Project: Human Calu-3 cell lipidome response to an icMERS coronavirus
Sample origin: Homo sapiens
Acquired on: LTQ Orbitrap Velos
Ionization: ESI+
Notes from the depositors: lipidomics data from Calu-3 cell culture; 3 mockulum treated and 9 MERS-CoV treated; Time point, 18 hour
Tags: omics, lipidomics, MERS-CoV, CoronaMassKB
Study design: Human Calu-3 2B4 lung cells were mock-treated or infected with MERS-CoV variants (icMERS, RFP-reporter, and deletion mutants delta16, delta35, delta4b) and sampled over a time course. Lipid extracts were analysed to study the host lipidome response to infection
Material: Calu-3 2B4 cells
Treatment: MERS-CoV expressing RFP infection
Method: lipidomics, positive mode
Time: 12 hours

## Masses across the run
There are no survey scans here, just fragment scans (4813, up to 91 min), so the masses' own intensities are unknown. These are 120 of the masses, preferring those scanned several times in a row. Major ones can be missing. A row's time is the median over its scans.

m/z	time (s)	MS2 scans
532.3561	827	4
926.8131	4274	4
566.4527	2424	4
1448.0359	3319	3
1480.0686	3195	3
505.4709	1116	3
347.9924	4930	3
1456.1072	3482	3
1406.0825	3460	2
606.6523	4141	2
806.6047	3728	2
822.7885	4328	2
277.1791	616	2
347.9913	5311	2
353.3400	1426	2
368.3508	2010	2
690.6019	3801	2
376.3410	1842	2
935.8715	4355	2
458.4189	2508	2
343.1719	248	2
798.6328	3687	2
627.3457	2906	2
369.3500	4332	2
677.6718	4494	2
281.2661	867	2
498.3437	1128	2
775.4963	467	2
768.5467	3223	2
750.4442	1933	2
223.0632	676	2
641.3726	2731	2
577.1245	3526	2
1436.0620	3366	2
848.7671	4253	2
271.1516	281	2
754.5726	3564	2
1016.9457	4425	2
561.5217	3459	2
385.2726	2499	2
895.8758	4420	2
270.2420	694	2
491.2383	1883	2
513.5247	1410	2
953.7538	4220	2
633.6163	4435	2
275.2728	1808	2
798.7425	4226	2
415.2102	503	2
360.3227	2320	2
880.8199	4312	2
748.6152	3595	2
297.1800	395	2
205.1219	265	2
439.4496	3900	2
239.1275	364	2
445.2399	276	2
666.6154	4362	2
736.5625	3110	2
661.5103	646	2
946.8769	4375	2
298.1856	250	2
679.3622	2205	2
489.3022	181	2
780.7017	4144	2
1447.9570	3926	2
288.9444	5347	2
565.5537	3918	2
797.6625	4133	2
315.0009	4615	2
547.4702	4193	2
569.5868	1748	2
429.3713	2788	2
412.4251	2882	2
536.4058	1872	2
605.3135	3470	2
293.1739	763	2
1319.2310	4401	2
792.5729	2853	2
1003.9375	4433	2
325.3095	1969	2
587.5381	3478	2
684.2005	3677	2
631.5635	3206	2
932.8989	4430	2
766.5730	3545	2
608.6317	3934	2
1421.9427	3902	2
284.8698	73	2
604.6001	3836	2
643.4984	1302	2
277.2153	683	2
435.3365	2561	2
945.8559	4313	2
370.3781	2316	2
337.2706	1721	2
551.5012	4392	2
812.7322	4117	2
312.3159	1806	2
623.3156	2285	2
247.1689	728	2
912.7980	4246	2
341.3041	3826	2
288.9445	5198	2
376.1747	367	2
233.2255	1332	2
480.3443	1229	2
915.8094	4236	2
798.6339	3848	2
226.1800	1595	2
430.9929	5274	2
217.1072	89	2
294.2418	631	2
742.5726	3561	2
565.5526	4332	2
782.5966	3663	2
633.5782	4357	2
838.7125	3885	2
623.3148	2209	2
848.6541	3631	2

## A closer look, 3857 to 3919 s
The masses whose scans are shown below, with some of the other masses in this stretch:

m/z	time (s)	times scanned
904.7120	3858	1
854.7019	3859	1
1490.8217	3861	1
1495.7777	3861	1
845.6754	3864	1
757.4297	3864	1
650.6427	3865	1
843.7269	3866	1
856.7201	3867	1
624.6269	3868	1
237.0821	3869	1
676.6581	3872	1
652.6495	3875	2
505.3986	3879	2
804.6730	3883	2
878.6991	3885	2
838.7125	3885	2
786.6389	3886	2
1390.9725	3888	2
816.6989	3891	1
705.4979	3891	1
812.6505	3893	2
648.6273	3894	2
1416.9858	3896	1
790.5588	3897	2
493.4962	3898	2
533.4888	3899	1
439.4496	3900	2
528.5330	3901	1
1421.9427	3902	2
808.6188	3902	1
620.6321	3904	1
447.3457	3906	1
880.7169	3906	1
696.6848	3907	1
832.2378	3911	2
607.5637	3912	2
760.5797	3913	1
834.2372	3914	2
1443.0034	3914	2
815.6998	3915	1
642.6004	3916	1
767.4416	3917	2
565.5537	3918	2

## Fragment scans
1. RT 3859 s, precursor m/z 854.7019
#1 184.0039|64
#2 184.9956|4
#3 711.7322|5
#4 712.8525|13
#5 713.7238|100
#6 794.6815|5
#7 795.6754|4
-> Ion formula probably C47H98N3NaO6P+. Another ion of the same compound would help confirm this. (p = 0.66).
Peak assignments:
- 711.7322: C45H95N2O3+
- 713.7238: C46H94N2NaO+

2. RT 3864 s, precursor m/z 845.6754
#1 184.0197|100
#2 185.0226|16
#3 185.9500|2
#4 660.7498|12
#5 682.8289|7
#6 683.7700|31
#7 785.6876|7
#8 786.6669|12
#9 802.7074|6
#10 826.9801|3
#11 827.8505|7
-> Ion formula probably C48H95NO8P+. What was isolated is the M+1 isotope of that ion.

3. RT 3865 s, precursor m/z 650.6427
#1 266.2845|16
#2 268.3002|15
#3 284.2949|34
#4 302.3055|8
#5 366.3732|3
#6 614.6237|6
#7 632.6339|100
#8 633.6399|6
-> Tentatively the lipid Cer 42:1;O2 (C42H83NO3, [M+H]+). (p = 0.67).
Peak assignments:
- 266.2845: C18H36N+
- 268.3002: C18H38N+
- 284.2949: C18H38NO+
- 302.3055: C18H40NO2+
- 614.6237: C42H80NO+ (2 H2O lost)
- 632.6339: C42H82NO2+ (H2O lost)

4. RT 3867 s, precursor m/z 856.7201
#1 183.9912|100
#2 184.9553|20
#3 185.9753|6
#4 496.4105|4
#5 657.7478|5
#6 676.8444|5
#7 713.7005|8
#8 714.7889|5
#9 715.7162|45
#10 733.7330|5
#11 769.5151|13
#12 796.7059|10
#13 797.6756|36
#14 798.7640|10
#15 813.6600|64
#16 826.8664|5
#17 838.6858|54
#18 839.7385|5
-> Ion formula probably C50H98NO9+. A better scan would help confirm this.

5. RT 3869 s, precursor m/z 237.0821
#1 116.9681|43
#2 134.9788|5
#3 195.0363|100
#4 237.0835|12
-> Reads as inorganic or metal-containing ion. (p = 0.93)

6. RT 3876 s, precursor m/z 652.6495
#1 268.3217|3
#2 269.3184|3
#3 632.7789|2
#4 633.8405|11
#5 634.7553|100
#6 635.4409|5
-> Reads as inorganic or metal-containing ion. (p = 0.65)

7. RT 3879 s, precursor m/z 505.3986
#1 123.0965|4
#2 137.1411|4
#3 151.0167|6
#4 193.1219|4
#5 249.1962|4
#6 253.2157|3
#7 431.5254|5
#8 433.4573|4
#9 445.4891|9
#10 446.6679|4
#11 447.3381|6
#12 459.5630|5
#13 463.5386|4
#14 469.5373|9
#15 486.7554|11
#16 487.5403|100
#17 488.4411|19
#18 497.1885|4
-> Ion formula probably C30H53N2O4+. A better scan would help confirm this.

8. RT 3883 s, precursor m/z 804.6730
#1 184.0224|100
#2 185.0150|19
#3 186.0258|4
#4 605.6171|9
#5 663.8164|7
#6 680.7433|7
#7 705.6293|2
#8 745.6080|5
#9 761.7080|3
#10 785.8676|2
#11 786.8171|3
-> Ion formula probably C46H93NO7P+. What was isolated is the M+2 isotope of that ion.

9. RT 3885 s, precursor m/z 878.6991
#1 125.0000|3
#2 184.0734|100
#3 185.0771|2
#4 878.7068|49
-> Ion C52H97NO7P+, likely [M+H]+ of C52H96NO7P; structure open. A better scan would help confirm this. (p = 0.75).
Peak assignments:
- 184.0734: C5H15NO4P+
- 878.7068: C52H97NO7P+ precursor

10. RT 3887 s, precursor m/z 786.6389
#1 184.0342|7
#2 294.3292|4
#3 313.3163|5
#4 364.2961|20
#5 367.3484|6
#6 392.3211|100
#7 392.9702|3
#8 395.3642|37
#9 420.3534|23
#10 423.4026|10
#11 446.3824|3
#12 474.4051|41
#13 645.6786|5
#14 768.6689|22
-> Tentatively the lipid PE O-40:2 (C45H88NO7P, [M+H]+). A better scan would help confirm this. (p = 0.51).
Peak assignments:
- 364.2961: C19H43NO3P+
- 474.4051: C27H57NO3P+

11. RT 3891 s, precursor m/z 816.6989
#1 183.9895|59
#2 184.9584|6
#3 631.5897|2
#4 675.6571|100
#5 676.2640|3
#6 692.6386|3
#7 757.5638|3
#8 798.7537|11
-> Ion formula probably C47H96N2O6P+. What was isolated is the M+1 isotope of that ion. (p = 0.55)

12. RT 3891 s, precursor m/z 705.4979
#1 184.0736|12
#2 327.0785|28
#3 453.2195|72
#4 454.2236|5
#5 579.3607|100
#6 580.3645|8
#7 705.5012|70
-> Ion formula probably C45H70O4P+. A better scan would help confirm this. (p = 0.71).
Peak assignments:
- 327.0785: C18H16O4P+
- 453.2195: C27H34O4P+
- 579.3607: C36H52O4P+
- 705.5012: C45H70O4P+ precursor
Ranked candidates for C45H69O4P [M+H]+:
- tris(4-nonylphenyl) phosphate, CCCCCCCCCc1ccc(OP(=O)(Oc2ccc(CCCCCCCCC)cc2)Oc2ccc(CCCCCCCCC)cc2)cc1: 5%
- tris(2-nonylphenyl) phosphate, CCCCCCCCCc1ccccc1OP(=O)(Oc1ccccc1CCCCCCCCC)Oc1ccccc1CCCCCCCCC: 5%
- other: 90%

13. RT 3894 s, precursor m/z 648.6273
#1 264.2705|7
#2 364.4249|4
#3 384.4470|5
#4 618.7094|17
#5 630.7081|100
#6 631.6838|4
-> Ion formula probably C42H82NO3+. A better scan would help confirm this. Much of the strong signal is not assigned to this ion.

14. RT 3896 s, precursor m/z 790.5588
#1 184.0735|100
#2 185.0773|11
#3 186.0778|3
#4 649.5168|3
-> Ion C42H81NO10P+, likely [M+H]+ of C42H80NO10P; structure open. A better scan would help confirm this. (p = 0.73).
Peak assignments:
- 184.0735: C5H15NO4P+

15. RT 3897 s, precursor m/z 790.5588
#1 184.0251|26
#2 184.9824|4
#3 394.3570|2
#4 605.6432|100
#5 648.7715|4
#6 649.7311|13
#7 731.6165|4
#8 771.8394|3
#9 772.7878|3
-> Ion formula probably C42H81NO10P+. A better scan would help confirm this. Much of the strong signal is not assigned to this ion.

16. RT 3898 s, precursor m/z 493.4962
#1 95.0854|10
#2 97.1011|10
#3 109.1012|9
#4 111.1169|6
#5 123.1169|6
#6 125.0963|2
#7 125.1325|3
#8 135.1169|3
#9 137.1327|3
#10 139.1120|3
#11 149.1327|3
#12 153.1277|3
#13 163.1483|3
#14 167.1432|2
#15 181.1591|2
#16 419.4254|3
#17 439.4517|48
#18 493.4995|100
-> Ion formula probably C33H65O2+. A better scan would help confirm this. (p = 0.74).
Peak assignments:
- 95.0854: C7H11+
- 97.1011: C7H13+
- 109.1012: C8H13+
- 111.1169: C8H15+
- 123.1169: C9H15+
- 125.0963: C8H13O+
- 125.1325: C9H17+
- 135.1169: C10H15+
- 137.1327: C10H17+
- 139.1120: C9H15O+
- 149.1327: C11H17+
- 153.1277: C10H17O+
- 163.1483: C12H19+
- 167.1432: C11H19O+
- 181.1591: C12H21O+
- 419.4254: C29H55O+ (C4H10O lost)
- 439.4517: C29H59O2+ (C4H6 lost)
- 493.4995: C33H65O2+ precursor

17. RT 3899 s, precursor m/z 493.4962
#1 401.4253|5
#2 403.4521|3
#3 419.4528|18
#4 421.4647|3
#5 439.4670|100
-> Ion formula C33H65O2+; adduct and structure open. Another ion of the same compound would help confirm this.

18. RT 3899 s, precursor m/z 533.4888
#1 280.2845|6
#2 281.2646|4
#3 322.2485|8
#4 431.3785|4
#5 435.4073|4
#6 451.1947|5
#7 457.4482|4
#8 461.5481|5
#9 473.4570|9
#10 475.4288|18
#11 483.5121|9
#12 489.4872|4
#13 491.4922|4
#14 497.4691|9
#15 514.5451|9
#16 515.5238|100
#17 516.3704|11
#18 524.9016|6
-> Ion formula probably C33H66NaO3+. Another ion of the same compound would help confirm this.

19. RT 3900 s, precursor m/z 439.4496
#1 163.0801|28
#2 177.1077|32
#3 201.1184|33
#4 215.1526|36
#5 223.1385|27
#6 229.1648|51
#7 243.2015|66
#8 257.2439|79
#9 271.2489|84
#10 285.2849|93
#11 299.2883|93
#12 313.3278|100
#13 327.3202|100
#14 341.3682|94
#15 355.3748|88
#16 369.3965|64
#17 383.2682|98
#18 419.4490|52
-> Ion formula probably C29H59O2+. A better scan would help confirm this. Much of the strong signal is not assigned to this ion.

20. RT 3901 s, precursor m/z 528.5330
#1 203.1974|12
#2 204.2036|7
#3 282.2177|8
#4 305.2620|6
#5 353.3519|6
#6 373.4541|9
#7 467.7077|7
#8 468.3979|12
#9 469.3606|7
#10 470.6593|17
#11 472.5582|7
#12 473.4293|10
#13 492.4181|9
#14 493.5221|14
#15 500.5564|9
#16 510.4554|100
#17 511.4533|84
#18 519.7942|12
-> Ion formula probably C33H70NO3+. A better scan would help confirm this.

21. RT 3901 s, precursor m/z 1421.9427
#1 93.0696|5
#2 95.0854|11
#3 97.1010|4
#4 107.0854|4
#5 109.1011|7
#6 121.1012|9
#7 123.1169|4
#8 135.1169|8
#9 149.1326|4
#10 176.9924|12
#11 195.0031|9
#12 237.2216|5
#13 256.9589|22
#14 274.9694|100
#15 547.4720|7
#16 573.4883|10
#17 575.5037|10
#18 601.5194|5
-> Small ions: 135.1169 C10H15+, 121.1012 C9H13+, 109.1011 C8H13+, 95.0854 C7H11+.

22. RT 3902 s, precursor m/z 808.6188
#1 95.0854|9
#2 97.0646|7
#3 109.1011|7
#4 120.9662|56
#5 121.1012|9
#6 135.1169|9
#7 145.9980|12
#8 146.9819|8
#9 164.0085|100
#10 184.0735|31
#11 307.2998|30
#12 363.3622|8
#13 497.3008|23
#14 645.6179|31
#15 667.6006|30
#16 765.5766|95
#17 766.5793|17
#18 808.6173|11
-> Ion formula probably C47H87NO7P+. (p = 0.80). Likely class: Glycerophospholipids.
Peak assignments:
- 95.0854: C7H11+
- 97.0646: C6H9O+
- 109.1011: C8H13+
- 121.1012: C9H13+
- 135.1169: C10H15+
- 184.0735: C5H15NO4P+
- 307.2998: C21H39O+
- 363.3622: C25H47O+
- 497.3008: C27H46O6P+
- 645.6179: C43H81O3+
- 667.6006: C45H79O3+
- 765.5766: C45H82O7P+ (C2H5N lost)
- 808.6173: C47H87NO7P+ precursor

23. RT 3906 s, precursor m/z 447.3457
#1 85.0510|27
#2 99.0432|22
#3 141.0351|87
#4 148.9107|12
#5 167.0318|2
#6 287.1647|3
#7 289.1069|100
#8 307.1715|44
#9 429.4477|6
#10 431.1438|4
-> Ion formula probably C28H47O4+. A better scan would help confirm this. Much of the strong signal is not assigned to this ion.

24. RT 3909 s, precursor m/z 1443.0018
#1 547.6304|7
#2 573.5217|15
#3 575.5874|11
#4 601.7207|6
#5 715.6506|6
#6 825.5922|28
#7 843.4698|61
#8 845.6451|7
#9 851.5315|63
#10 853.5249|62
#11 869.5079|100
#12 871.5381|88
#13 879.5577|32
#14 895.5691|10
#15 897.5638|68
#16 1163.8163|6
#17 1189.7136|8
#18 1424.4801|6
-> Ion formula probably C79H146NO17P2+. Much of the strong signal is not assigned to this ion.

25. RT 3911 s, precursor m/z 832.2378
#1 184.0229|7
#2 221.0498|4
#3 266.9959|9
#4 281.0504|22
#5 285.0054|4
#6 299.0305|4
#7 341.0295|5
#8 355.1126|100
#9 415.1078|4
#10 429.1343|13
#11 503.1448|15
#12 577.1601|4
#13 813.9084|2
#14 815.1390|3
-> Reads as siloxane background ion. A better scan would help confirm this. (p = 0.93)

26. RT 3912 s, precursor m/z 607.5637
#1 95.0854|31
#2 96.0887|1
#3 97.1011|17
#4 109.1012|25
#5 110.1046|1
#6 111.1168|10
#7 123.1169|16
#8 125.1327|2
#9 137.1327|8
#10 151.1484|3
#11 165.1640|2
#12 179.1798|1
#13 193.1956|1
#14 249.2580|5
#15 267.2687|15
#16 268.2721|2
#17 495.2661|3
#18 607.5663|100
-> Ion formula C39H75O4+; adduct and structure open. (p = 1.00). Likely class: Glycerolipids.
Peak assignments:
- 95.0854: C7H11+
- 97.1011: C7H13+
- 109.1012: C8H13+
- 111.1168: C8H15+
- 123.1169: C9H15+
- 125.1327: C9H17+
- 137.1327: C10H17+
- 151.1484: C11H19+
- 165.1640: C12H21+
- 179.1798: C13H23+
- 193.1956: C14H25+
- 249.2580: C18H33+
- 267.2687: C18H35O+
- 607.5663: C39H75O4+ precursor

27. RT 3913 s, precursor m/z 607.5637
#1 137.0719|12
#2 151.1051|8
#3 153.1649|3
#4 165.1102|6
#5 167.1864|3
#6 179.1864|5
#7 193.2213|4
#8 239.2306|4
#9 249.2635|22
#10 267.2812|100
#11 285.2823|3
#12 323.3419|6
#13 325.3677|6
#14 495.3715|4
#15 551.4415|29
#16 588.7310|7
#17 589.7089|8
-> Ion formula probably C39H75O4+. A better scan would help confirm this.

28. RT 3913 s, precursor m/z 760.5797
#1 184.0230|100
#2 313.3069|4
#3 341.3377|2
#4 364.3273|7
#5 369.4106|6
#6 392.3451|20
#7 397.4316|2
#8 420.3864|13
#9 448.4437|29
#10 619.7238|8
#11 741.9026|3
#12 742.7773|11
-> Ion formula probably C42H83NO8P+. A better scan would help confirm this.

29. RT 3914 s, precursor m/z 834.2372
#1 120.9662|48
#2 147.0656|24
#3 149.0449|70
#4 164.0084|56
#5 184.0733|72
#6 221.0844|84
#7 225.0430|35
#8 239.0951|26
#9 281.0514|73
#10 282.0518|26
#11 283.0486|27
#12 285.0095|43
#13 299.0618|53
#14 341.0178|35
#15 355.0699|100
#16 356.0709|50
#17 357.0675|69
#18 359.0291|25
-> Unassigned.

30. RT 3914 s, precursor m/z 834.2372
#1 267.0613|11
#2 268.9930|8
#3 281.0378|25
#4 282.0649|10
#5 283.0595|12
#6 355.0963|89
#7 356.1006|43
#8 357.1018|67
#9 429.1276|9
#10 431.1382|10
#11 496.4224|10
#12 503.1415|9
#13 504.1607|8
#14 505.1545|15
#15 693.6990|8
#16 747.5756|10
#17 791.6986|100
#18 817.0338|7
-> Reads as siloxane background ion. A better scan would help confirm this. (p = 0.93)

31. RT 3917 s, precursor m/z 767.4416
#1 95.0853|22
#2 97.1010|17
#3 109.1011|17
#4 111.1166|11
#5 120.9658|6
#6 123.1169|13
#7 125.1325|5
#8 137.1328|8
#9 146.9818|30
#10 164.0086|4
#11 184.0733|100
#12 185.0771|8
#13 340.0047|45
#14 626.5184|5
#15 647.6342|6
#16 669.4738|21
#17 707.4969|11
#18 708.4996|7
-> Small ions: 137.1328 C10H17+, 123.1169 C9H15+, 111.1166 C8H15+, 109.1011 C8H13+, 97.1010 C7H13+, 95.0853 C7H11+.

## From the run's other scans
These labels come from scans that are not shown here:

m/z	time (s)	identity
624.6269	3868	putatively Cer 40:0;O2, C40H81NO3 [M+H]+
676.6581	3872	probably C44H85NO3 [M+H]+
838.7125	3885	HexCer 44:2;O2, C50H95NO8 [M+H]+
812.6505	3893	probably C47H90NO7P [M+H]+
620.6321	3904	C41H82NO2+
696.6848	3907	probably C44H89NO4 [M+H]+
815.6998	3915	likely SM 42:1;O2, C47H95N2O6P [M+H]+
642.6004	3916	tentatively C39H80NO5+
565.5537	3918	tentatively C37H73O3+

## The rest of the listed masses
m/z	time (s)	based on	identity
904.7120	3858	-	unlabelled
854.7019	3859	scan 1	tentatively C47H98N3NaO6P+
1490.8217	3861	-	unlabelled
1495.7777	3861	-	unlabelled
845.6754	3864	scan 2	perhaps an isotope peak of C48H95NO8P+
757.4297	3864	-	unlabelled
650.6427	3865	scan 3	tentatively Cer 42:1;O2, C42H83NO3 [M+H]+
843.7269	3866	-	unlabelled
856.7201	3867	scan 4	tentatively C50H98NO9+
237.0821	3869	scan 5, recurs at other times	probably an inorganic or metal-containing ion (perhaps background, or a peak's tail)
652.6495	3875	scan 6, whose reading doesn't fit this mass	unlabelled
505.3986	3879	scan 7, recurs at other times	tentatively C30H53N2O4+ (perhaps background, or a peak's tail)
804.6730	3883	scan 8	perhaps an isotope peak of C46H93NO7P+
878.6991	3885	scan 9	probably C52H96NO7P [M+H]+
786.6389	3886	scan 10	tentatively PE O-40:2, C45H88NO7P [M+H]+
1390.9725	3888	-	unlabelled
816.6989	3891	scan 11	perhaps an isotope peak of C47H96N2O6P+
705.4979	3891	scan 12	tentatively C45H70O4P+
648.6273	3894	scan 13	tentatively C42H82NO3+ (the spectrum may be mixed)
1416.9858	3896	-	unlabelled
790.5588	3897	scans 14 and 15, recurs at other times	probably C42H80NO10P [M+H]+ (perhaps background, or a peak's tail)
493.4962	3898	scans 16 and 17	tentatively C33H65O2+
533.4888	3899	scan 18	tentatively C33H66NaO3+
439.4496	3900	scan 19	tentatively C29H59O2+ (the spectrum may be mixed)
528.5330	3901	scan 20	tentatively C33H70NO3+
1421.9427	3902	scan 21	unlabelled
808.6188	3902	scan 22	tentatively C47H87NO7P+
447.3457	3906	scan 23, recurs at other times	tentatively C28H47O4+ (the spectrum may be mixed) (perhaps background, or a peak's tail)
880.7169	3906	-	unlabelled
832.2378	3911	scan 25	probably a siloxane background ion
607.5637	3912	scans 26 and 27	C39H75O4+
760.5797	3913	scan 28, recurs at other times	tentatively C42H83NO8P+ (perhaps background, or a peak's tail)
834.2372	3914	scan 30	probably a siloxane background ion
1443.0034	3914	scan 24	tentatively C79H146NO17P2+ (the spectrum may be mixed)
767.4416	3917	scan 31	unlabelled